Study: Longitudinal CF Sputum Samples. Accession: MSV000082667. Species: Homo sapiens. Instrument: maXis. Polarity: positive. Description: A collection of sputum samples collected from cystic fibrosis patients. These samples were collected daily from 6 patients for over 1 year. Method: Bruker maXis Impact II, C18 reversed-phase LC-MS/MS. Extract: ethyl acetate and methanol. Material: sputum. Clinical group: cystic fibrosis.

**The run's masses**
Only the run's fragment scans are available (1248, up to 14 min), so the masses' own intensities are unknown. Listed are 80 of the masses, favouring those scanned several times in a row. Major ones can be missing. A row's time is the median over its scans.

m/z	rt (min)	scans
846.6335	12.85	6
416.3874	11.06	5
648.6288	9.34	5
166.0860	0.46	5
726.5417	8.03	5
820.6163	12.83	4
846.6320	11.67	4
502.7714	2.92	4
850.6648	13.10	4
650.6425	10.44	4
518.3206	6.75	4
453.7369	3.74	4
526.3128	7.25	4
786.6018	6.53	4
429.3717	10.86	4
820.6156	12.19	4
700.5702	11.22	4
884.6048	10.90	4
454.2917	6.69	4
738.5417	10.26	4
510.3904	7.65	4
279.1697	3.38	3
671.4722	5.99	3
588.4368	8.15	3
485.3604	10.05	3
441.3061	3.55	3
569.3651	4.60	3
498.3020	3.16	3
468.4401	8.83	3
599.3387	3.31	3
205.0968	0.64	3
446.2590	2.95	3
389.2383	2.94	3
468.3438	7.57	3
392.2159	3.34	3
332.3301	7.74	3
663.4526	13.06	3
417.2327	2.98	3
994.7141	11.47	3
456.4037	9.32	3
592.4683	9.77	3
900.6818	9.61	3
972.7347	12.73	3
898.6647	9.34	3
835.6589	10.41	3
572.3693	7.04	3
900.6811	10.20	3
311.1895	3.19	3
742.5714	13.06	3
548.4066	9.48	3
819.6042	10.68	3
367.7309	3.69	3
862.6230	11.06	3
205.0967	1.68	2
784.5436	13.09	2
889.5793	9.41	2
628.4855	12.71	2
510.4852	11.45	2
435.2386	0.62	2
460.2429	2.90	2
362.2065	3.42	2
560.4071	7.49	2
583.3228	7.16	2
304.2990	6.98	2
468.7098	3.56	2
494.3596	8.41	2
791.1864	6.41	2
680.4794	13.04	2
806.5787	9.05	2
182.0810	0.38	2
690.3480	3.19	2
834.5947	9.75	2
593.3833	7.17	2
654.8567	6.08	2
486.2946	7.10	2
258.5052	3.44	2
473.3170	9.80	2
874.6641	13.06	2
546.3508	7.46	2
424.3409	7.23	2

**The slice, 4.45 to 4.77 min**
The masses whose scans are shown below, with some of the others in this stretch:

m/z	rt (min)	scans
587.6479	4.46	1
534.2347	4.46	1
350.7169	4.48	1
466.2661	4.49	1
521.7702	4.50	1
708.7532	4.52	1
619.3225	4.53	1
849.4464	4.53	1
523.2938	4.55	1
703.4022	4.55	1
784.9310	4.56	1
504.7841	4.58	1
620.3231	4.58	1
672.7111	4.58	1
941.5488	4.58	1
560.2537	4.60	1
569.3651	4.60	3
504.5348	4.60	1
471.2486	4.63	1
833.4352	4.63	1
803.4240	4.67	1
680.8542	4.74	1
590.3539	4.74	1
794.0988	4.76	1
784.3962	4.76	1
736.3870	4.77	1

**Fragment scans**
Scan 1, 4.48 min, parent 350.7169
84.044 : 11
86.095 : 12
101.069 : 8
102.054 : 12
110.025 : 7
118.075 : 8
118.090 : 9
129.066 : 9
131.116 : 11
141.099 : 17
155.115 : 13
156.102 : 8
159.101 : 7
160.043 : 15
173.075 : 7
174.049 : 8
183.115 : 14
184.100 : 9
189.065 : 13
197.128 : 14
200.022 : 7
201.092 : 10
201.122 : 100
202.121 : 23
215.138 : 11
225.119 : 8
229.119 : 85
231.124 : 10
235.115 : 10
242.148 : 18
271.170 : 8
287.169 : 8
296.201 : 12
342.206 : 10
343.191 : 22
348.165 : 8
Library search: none. Formula: undetermined. By mass alone: 129.066 C5H9N2O2+, 84.044 C4H6NO+.

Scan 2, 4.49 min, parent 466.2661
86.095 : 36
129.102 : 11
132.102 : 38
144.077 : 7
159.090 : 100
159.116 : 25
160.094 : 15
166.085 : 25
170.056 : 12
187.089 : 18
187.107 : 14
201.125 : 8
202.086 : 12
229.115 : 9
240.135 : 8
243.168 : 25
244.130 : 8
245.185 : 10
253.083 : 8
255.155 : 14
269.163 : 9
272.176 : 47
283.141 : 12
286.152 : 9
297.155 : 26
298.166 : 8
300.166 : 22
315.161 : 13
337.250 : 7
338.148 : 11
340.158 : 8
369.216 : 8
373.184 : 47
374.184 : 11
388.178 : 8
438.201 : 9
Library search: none. Formula: undetermined. By mass alone: 132.102 C6H14NO2+, 129.102 C6H13N2O+.

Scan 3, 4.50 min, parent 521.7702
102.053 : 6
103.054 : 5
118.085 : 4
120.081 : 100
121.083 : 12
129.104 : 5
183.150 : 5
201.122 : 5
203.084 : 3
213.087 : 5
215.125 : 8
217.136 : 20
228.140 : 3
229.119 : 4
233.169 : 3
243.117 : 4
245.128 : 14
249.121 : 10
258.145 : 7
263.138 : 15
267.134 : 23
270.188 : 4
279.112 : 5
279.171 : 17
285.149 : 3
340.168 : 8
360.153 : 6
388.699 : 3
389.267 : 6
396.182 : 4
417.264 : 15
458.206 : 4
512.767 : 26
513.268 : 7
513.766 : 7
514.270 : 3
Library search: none. Formula: undetermined. By mass alone: 120.081 C8H10N+, 103.054 C8H7+. Commonly read as 120.081 (phenylalanine immonium), though other structures fit.

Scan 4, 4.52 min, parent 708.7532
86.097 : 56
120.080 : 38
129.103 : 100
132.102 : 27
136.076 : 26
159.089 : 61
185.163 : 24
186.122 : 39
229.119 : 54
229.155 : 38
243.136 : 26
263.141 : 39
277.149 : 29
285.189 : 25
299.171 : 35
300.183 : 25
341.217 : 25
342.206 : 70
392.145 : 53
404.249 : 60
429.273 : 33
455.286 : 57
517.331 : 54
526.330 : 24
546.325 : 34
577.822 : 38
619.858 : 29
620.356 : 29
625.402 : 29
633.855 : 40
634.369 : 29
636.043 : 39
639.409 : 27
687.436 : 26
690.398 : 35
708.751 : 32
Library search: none. Formula: undetermined. By mass alone: 132.102 C6H14NO2+, 129.103 C6H13N2O+, 86.097 C5H12N+. Commonly read as 86.097 (leucine or isoleucine immonium), though other structures fit.

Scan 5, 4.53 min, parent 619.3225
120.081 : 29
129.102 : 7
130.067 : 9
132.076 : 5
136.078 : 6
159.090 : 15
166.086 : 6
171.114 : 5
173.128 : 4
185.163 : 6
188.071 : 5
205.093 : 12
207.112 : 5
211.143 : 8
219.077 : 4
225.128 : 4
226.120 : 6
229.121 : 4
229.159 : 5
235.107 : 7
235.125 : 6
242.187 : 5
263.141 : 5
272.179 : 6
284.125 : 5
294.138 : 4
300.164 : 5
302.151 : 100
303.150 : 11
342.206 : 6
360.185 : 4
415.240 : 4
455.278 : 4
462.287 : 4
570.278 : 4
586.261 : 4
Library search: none. Formula: undetermined. By mass alone: 129.102 C6H13N2O+, 120.081 C8H10N+. Commonly read as 120.081 (phenylalanine immonium), though other structures fit.

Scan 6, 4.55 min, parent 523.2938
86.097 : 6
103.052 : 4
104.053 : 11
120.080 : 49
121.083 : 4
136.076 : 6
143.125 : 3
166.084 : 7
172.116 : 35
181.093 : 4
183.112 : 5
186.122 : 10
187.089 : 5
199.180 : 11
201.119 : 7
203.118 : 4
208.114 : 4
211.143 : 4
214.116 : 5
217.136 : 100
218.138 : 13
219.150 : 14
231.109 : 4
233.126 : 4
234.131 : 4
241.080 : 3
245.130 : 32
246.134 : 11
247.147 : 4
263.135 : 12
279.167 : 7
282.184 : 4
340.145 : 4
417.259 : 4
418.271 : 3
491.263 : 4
C26H43N4O5S+; most likely C26H42N4O5S as [M+H]+. No structure assigned.
Ranked candidates for C26H42N4O5S [M+H]+:
  CNC(=O)C(Cc1ccccc1)NC(=O)C(CC(C)C)NC(=O)C(CCSC)NC(=O)OC(C)(C)C (8%)
  CCC(C)C(NC(=O)C(N)CCSC)C(=O)NC(Cc1ccccc1)C(=O)NC(CC(C)C)C(=O)O (in silico) (4%)
  something else (88%)
Peak formulas, by exact mass:
  104.053 C4H10NS+
  120.080 C8H10N+
  136.076 C8H10NO+
  172.116 C9H18NS+
  183.112 C9H15N2O2+
  187.089 C8H15N2OS+
  199.180 C11H23N2O+
  211.143 C11H19N2O2+
  217.136 C10H21N2OS+
  219.150 C13H19N2O+
  247.147 C11H23N2O2S+
  263.135 C9H19N4O5+
  279.167 C10H23N4O5+

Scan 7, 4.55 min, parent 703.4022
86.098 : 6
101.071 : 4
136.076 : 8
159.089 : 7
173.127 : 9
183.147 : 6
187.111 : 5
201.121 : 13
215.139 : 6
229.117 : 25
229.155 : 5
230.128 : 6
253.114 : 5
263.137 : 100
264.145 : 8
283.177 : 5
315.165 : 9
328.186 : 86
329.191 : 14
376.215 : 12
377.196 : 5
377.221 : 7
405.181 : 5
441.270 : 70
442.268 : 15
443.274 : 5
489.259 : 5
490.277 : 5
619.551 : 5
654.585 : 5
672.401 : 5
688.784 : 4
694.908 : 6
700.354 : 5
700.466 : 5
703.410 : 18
C35H55N6O9+; most likely C35H54N6O9 as [M+H]+. No structure assigned. This scan alone may not settle the call.
Peak formulas, by exact mass:
  101.071 C4H9N2O+
  136.076 C8H10NO+
  187.111 C13H15O+
  215.139 C10H19N2O3+
  229.117 C8H15N5O3+•
  229.155 C11H21N2O3+
  230.128 C13H16N3O+
  253.114 C7H17N4O6+
  283.177 C13H23N4O3+
  328.186 C15H26N3O5+
  376.215 C24H28N2O2+•
  377.221 C24H29N2O2+
  441.270 C21H37N4O6+
  489.259 C26H37N2O7+

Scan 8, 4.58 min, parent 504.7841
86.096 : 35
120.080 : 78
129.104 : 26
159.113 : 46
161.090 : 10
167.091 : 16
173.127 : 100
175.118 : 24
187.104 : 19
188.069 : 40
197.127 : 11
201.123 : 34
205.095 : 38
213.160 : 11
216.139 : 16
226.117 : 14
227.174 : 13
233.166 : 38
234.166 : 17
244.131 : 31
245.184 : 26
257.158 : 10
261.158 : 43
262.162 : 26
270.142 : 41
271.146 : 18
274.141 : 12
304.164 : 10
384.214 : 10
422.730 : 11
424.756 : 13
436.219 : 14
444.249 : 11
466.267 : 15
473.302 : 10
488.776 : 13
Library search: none. Formula: undetermined. By mass alone: 159.113 C7H15N2O2+, 120.080 C8H10N+, 86.096 C5H12N+. Commonly read as 120.080 (phenylalanine immonium), 86.096 (leucine or isoleucine immonium), though other structures fit.

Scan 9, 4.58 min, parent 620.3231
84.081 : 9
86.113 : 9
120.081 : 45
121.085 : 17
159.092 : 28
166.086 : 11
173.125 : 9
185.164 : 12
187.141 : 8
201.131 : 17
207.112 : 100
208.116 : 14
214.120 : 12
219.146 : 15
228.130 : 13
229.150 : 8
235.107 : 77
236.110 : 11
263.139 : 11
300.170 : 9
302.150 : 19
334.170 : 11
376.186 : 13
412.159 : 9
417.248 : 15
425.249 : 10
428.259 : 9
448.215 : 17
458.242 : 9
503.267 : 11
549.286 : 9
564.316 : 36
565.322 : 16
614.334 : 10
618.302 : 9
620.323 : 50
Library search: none. Formula: undetermined. By mass alone: 159.092 C10H11N2+, 120.081 C8H10N+, 84.081 C5H10N+. Commonly read as 159.092 (tryptophan immonium), 120.081 (phenylalanine immonium), though other structures fit.

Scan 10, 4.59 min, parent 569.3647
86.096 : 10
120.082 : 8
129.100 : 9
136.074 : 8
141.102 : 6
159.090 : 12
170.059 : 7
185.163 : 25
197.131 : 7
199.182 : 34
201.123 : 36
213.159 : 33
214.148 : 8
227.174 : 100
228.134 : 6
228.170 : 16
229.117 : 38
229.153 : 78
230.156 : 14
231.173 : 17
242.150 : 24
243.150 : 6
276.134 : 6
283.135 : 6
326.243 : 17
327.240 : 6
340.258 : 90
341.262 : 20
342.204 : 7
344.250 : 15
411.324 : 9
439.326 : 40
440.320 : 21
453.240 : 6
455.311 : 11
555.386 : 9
Ion formula probably C27H49N6O7+. This scan alone may not settle the call.
Peak formulas, by exact mass:
  86.096 C5H12N+
  141.102 C7H13N2O+
  170.059 C11H8NO+
  201.123 C9H17N2O3+
  213.159 C11H21N2O2+
  227.174 C12H23N2O2+
  228.134 C10H18N3O3+
  228.170 C11H22N3O2+
  229.117 C10H17N2O4+
  231.173 C14H21N3+•
  242.150 C11H20N3O3+
  276.134 C14H18N3O3+
  283.135 C7H19N6O6+
  326.243 C17H32N3O3+
  340.258 C18H34N3O3+

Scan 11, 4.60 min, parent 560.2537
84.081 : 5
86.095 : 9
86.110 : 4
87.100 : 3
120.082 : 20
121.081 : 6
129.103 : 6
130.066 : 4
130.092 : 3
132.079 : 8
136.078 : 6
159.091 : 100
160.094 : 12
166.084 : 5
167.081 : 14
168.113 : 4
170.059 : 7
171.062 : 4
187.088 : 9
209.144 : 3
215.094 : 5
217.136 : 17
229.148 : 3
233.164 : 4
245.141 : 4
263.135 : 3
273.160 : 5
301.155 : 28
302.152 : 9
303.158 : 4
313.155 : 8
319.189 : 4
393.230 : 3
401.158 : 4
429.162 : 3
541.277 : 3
C27H38N5O6S+; most likely C27H37N5O6S as [M+H]+. No structure assigned. This scan alone may not settle the call.
Peak formulas, by exact mass:
  84.081 C5H10N+
  129.103 C6H13N2O+
  159.091 C10H11N2+
  167.081 C8H11N2O2+
  217.136 C10H21N2OS+
  273.160 C16H21N2O2+
  302.152 C13H24N3O3S+
  319.189 C19H27O4+

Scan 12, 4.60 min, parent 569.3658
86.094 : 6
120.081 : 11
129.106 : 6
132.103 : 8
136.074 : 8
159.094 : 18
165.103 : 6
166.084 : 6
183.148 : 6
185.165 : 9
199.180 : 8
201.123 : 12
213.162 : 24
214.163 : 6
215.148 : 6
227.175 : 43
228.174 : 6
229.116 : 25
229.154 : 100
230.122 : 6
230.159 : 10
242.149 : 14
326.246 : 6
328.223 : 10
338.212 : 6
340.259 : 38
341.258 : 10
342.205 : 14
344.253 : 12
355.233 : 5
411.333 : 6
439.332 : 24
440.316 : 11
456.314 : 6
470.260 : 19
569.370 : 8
Ion formula probably C27H49N6O7+. This scan alone may not settle the call.
Peak formulas, by exact mass:
  120.081 C8H10N+
  185.165 C10H21N2O+
  199.180 C11H23N2O+
  201.123 C9H17N2O3+
  227.175 C12H23N2O2+
  228.174 C16H22N+
  229.116 C8H15N5O3+•
  229.154 C11H21N2O3+
  242.149 C11H20N3O3+
  328.223 C16H30N3O4+
  340.259 C18H34N3O3+
  341.258 C22H33N2O+
  342.205 C18H30O6+•
  344.253 C17H34N3O4+
  355.233 C17H31N4O4+
  411.333 C22H43N4O3+
  470.260 C21H36N5O7+
  569.370 C27H49N6O7+ precursor

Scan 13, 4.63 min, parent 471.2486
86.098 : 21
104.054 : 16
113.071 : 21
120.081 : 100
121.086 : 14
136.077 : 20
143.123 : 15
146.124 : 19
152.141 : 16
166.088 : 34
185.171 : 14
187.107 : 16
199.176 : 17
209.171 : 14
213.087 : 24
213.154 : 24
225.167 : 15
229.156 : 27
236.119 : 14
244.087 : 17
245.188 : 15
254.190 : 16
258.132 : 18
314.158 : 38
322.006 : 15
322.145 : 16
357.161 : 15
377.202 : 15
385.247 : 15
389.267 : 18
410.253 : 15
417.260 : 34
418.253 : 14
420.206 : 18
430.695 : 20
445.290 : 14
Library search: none. Formula: undetermined. By mass alone: 120.081 C8H10N+, 113.071 C5H9N2O+. Commonly read as 120.081 (phenylalanine immonium), though other structures fit.

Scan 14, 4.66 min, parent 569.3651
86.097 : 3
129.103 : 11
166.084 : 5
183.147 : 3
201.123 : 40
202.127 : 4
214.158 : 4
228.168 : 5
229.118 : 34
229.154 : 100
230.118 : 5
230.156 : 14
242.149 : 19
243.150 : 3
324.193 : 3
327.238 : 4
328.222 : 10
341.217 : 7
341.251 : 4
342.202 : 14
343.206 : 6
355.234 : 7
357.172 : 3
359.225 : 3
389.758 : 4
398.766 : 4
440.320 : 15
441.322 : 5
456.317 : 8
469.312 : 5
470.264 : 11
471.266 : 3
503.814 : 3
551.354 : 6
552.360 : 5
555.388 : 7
Ion formula probably C27H49N6O7+. This scan alone may not settle the call.
Peak formulas, by exact mass:
  129.103 C6H13N2O+
  201.123 C9H17N2O3+
  214.158 C15H20N+
  229.118 C10H17N2O4+
  229.154 C11H21N2O3+
  242.149 C11H20N3O3+
  327.238 C16H31N4O3+
  328.222 C16H30N3O4+
  341.217 C16H29N4O4+
  341.251 C12H33N6O5+
  342.202 C16H28N3O5+
  355.234 C17H31N4O4+
  456.317 C22H42N5O5+
  469.312 C22H41N6O5+
  551.354 C27H47N6O6+

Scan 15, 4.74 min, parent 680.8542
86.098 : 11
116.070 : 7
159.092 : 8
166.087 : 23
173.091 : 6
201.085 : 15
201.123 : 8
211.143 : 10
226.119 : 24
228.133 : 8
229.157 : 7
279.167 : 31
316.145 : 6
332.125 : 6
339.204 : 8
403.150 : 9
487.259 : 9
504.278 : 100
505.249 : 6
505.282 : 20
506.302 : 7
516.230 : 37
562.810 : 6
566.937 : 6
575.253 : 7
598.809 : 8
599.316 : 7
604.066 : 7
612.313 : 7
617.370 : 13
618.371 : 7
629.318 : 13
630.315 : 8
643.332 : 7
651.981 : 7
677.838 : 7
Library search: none. Formula: undetermined. By mass alone: 166.087 C9H12NO2+, 159.092 C10H11N2+, 116.070 C5H10NO2+.

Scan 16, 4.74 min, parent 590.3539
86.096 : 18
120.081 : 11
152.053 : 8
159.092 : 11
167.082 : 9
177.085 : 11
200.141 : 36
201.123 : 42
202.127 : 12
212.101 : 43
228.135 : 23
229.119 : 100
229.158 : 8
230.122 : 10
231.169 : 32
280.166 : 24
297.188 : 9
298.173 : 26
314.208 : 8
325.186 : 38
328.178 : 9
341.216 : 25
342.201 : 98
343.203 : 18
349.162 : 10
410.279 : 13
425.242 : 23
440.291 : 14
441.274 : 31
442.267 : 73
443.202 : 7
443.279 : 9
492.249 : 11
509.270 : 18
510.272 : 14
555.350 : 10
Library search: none. Formula: undetermined. By mass alone: 159.092 C10H11N2+, 120.081 C8H10N+.

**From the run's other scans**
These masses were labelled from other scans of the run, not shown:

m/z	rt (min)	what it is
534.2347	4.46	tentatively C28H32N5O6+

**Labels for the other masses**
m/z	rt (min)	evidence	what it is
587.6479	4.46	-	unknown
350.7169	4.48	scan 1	unknown
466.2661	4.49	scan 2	unknown
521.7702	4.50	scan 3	unknown
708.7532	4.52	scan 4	unknown
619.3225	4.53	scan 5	unknown
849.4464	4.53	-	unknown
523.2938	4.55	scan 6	probably C26H42N4O5S [M+H]+
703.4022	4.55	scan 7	probably C35H54N6O9 [M+H]+
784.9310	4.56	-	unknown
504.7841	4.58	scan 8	unknown
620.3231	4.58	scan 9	unknown
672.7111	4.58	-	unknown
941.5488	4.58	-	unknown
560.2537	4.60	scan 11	probably C27H37N5O6S [M+H]+
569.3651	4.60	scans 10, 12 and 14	tentatively C27H49N6O7+
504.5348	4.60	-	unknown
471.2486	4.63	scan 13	unknown
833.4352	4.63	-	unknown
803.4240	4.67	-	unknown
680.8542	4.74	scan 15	unknown
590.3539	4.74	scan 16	unknown
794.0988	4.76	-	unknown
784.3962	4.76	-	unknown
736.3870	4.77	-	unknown